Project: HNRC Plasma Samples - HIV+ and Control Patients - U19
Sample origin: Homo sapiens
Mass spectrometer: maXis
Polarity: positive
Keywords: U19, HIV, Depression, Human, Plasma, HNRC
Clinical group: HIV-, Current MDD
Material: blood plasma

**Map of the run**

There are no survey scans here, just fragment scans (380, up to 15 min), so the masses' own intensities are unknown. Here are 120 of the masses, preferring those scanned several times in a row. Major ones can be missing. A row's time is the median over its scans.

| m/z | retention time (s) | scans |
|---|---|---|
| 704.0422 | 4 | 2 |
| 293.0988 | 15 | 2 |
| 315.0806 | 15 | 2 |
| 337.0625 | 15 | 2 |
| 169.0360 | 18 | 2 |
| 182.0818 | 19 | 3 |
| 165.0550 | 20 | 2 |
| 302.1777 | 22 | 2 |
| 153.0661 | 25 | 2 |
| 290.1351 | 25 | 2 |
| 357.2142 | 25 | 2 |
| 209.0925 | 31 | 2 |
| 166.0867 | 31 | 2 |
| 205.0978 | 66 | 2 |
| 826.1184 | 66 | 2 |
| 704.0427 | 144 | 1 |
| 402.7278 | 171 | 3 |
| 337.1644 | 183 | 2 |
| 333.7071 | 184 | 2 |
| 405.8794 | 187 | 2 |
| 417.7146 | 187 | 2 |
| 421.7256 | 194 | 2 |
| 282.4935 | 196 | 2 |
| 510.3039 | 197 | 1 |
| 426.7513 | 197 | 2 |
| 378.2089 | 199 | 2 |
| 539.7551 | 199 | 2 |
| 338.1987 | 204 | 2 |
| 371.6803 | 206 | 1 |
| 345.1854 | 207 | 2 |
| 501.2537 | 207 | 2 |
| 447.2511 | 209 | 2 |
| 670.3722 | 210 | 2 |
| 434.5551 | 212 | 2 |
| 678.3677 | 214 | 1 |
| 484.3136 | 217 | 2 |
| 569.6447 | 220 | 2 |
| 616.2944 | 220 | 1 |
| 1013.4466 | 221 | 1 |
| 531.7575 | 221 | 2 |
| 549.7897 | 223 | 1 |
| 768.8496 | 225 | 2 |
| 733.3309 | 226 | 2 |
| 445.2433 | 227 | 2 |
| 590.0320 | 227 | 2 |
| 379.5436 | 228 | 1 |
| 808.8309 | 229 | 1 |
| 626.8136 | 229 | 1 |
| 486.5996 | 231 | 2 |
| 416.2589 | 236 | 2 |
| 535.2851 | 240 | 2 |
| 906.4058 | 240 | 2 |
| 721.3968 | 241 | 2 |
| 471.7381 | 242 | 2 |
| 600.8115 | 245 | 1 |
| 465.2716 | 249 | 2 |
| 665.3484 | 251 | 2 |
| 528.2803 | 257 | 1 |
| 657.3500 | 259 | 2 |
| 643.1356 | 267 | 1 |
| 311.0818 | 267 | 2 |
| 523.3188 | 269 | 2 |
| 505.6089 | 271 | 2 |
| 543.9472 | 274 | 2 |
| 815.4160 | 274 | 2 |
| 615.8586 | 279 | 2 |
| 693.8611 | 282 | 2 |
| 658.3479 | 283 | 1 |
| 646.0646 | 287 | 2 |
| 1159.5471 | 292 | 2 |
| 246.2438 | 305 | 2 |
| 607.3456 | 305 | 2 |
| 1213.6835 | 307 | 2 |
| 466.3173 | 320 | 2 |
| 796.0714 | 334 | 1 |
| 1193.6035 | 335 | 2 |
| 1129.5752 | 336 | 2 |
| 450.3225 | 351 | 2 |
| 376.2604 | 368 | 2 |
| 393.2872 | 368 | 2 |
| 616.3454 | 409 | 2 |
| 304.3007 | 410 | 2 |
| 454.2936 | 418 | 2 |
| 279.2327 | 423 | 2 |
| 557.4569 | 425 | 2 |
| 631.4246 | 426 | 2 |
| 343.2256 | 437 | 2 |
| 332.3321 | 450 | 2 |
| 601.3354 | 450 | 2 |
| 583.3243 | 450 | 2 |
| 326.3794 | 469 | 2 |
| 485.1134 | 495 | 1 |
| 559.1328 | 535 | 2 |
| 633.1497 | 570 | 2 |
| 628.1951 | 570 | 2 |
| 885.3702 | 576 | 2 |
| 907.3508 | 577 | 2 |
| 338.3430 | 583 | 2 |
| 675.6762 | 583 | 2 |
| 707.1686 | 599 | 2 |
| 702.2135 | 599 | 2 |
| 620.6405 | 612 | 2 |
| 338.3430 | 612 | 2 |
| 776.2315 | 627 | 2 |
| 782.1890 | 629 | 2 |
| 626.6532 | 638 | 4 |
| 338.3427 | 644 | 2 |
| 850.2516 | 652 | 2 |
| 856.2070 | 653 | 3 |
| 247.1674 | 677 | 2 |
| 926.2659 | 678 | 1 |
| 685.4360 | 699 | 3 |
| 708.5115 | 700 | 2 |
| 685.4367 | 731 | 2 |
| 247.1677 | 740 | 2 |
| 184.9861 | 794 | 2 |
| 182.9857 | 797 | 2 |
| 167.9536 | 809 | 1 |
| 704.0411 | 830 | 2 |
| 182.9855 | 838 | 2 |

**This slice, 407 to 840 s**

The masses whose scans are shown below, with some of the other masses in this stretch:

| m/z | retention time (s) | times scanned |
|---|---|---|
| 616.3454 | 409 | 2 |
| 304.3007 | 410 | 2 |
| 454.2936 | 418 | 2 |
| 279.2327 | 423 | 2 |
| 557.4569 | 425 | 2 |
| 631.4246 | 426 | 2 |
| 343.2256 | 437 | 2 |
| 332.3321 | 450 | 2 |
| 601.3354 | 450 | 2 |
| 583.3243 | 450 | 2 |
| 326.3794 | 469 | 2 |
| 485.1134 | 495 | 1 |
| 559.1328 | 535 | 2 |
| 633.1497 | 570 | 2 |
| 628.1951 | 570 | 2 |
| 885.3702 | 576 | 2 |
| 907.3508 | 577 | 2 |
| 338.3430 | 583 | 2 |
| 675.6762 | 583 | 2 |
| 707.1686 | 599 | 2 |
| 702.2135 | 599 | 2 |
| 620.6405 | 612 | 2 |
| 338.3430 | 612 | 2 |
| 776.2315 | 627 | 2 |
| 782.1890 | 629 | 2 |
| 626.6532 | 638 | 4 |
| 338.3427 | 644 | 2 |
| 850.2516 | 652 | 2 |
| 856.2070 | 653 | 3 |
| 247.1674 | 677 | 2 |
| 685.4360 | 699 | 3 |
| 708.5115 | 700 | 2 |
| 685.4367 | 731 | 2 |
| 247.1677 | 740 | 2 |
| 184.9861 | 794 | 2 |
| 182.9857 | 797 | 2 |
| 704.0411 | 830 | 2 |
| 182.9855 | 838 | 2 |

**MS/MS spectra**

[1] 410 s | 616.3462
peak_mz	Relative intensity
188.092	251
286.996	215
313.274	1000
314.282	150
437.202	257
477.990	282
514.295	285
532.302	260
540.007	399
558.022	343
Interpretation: Tentatively CCCCCCCCCCCCCCCC(=O)OCC(O)COP(=O)(O)OCCNCC1(O)OCC(O)C(O)C1O or a related isomer (C27H54NO12P, [M+H]+).
Annotated peaks:
- 532.302: C26H47NO8P+
- 514.295: C26H45NO7P+
- 313.274: C19H37O3+
- 188.092: C8H14NO4+

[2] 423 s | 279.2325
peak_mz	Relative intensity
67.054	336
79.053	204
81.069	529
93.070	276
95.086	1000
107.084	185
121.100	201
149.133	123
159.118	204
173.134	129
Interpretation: The ion is C18H31O2+. This scan alone may not settle the call.
Annotated peaks:
- 149.133: C11H17+
- 95.086: C7H11+
- 93.070: C7H9+
- 81.069: C6H9+
- 67.054: C5H7+

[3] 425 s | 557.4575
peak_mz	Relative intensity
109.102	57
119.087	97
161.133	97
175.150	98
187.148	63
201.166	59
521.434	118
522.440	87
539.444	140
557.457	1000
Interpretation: Best ion formula, uncertain: C36H61O4+.
Annotated peaks:
- 557.457: precursor
- 539.444: C36H59O3+ (H2O lost)
- 521.434: C36H57O2+ (2 H2O lost)
- 187.148: C14H19+
- 161.133: C12H17+
- 109.102: C8H13+

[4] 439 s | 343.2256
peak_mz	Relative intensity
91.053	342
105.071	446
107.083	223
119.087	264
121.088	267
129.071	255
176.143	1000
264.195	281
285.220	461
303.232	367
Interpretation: Best ion formula, uncertain: C20H32NaO3+. This scan alone may not settle the call.

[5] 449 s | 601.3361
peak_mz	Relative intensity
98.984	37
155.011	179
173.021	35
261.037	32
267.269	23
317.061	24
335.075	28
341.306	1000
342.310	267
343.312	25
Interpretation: Probably LPI 18:0, C27H53O12P, as [M+H]+.
Annotated peaks:
- 341.306: C21H41O3+

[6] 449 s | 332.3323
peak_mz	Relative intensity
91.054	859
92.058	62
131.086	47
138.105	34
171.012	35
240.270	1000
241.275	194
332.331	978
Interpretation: The ion is C23H42N+. This scan alone may not settle the call.

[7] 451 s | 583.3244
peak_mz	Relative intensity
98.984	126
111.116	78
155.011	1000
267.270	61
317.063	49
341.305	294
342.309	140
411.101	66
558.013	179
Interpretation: Tentatively the lipid LPI 18:0 (C27H53O12P, [M+H-H2O]+).
Annotated peaks:
- 341.305: C21H41O3+
- 317.063: C9H18O10P+
- 155.011: C3H8O5P+
- 111.116: C8H15+
- 98.984: H4O4P+

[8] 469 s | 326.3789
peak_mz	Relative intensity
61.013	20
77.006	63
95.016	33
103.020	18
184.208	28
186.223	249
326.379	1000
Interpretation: Tentatively Didecyl-dimethylammonium, CCCCCCCCCC[N+](C)(C)CCCCCCCCCC or a related isomer (C22H48N, [M]+).

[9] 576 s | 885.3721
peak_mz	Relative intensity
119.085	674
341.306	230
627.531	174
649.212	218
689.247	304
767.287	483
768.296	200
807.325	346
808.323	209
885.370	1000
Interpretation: [M+H]+ of C53H58O8P2; best candidate, uncertain: CC(C)(c1ccccc1)c1ccc(OP2(=O)OCC3(CO2)COP(=O)(Oc2ccc(C(C)(C)c4ccccc4)cc2C(C)(C)c2ccccc2)OC3)c(C(C)(C)c2ccccc2)c1.
Annotated peaks:
- 885.370: precursor
- 768.296: C44H50O8P2+•
- 689.247: C45H38O5P+
- 341.306: C21H41O3+
- 119.085: C9H11+
Candidates for C53H58O8P2 [M+H]+, with the chance of each:
- CC(C)(c1ccccc1)c1ccc(OP2(=O)OCC3(CO2)COP(=O)(Oc2ccc(C(C)(C)c4ccccc4)cc2C(C)(C)c2ccccc2)OC3)c(C(C)(C)c2ccccc2)c1 (53%)
- something else (47%)

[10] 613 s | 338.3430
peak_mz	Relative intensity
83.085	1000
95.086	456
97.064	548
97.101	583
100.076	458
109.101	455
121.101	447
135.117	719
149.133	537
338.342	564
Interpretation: Ion C22H44NO+, likely [M+H]+ of C22H43NO; structure open. Class: Fatty Acyls.
Annotated peaks:
- 338.342: precursor
- 149.133: C11H17+
- 135.117: C10H15+
- 121.101: C9H13+
- 109.101: C8H13+
- 100.076: C5H10NO+
- 97.101: C7H13+
- 97.064: C6H9O+
- 95.086: C7H11+
- 83.085: C6H11+

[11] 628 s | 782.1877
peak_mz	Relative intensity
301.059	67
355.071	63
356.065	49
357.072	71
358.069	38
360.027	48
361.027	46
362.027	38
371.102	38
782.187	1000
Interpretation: Reads as siloxane background ion. This scan alone may not settle the call.

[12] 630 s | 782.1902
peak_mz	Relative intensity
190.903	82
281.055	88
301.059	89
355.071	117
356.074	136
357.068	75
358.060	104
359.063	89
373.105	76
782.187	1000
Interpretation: Reads as siloxane background ion. This scan alone may not settle the call.

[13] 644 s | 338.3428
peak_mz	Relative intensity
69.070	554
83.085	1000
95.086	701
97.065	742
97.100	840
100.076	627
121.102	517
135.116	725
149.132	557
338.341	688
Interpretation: Ion C22H44NO+, likely [M+H]+ of C22H43NO; structure open. Class: Fatty Acyls.
Annotated peaks:
- 338.341: precursor
- 149.132: C11H17+
- 135.116: C10H15+
- 121.102: C9H13+
- 100.076: C5H10NO+
- 97.065: C6H9O+
- 95.086: C7H11+
- 83.085: C6H11+
- 69.070: C5H9+

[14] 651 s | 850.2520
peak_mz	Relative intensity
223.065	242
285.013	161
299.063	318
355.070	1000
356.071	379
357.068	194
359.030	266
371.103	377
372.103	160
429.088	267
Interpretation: Reads as siloxane background ion.

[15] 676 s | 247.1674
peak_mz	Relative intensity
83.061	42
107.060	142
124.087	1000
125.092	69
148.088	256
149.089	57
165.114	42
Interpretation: Best ion formula, uncertain: C12H19N6+.
Annotated peaks:
- 165.114: C8H13N4+ (C4H6N2 lost)
- 148.088: C8H10N3+ (C4H9N3 lost)
- 124.087: C6H10N3+
- 107.060: C6H7N2+
- 83.061: C4H7N2+

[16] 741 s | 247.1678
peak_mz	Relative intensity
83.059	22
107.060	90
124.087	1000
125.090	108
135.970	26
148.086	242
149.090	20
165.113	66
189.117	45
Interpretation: Best ion formula, uncertain: C12H19N6+.
Annotated peaks:
- 165.113: C8H13N4+ (C4H6N2 lost)
- 148.086: C8H10N3+ (C4H9N3 lost)
- 124.087: C6H10N3+
- 107.060: C6H7N2+

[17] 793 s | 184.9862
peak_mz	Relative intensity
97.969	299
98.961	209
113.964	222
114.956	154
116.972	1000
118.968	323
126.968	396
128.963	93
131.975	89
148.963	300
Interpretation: Reads as inorganic or metal-containing ion.

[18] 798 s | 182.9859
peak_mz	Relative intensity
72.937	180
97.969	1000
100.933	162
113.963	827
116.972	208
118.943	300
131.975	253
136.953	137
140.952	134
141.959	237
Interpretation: Reads as inorganic or metal-containing ion.

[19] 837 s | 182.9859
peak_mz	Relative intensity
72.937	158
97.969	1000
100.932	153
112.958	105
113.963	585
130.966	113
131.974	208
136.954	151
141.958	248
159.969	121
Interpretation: Reads as inorganic or metal-containing ion.

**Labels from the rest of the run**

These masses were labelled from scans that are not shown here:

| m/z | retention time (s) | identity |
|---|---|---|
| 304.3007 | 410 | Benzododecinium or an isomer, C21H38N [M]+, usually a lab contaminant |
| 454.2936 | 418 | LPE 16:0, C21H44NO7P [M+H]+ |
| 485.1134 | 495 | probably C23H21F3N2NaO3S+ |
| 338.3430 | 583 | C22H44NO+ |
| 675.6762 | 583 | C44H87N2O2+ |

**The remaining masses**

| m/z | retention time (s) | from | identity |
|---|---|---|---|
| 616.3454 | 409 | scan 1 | tentatively CCCCCCCCCCCCCCCC(=O)OCC(O)COP(=O)(O)OCCNCC1(O)OCC(O)C(O)C1O or an isomer, C27H54NO12P [M+H]+ |
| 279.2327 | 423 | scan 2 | probably C18H31O2+ |
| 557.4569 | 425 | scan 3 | tentatively C36H61O4+ |
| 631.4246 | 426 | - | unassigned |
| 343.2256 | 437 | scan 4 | tentatively C20H32NaO3+ |
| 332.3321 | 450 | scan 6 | probably C23H42N+ |
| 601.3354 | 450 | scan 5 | likely LPI 18:0, C27H53O12P [M+H]+ |
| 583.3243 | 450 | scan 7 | tentatively LPI 18:0, C27H53O12P [M+H-H2O]+ |
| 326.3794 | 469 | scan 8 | tentatively Didecyl-dimethylammonium or an isomer, C22H48N [M]+, usually a lab contaminant |
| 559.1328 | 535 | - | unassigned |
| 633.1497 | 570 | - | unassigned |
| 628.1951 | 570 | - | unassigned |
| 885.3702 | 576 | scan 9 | tentatively CC(C)(c1ccccc1)c1ccc(OP2(=O)OCC3(CO2)COP(=O)(Oc2ccc(C(C)(C)c4ccccc4)cc2C(C)(C)c2ccccc2)OC3)c(C(C)(C)c2ccccc2)c1, C53H58O8P2 [M+H]+, usually a lab contaminant |
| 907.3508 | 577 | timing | probably [M+Na]+ of the molecule that gives 885.3702 (C53H58O8P2), usually a lab contaminant |
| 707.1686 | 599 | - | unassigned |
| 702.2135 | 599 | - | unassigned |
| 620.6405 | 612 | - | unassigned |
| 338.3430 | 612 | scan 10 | probably C22H43NO [M+H]+ |
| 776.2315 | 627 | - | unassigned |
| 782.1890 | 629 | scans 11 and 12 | probably a siloxane background ion |
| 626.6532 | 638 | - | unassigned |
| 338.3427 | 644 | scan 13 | probably C22H43NO [M+H]+ |
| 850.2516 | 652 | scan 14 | probably a siloxane background ion |
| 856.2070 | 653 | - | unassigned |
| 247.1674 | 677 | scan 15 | tentatively C12H19N6+ |
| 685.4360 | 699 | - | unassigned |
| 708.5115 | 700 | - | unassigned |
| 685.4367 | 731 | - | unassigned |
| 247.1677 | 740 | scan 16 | tentatively C12H19N6+ |
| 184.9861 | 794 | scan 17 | probably an inorganic or metal-containing ion |
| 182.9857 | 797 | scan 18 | probably an inorganic or metal-containing ion |
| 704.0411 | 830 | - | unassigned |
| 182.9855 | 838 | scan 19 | probably an inorganic or metal-containing ion |

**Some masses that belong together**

- At 576 s, 2 masses probably come from one molecule, tentatively CC(C)(c1ccccc1)c1ccc(OP2(=O)OCC3(CO2)COP(=O)(Oc2ccc(C(C)(C)c4ccccc4)cc2C(C)(C)c2ccccc2)OC3)c(C(C)(C)c2ccccc2)c1 (C53H58O8P2), usually a lab contaminant: 885.3702 [M+H]+ and 907.3508 [M+Na]+.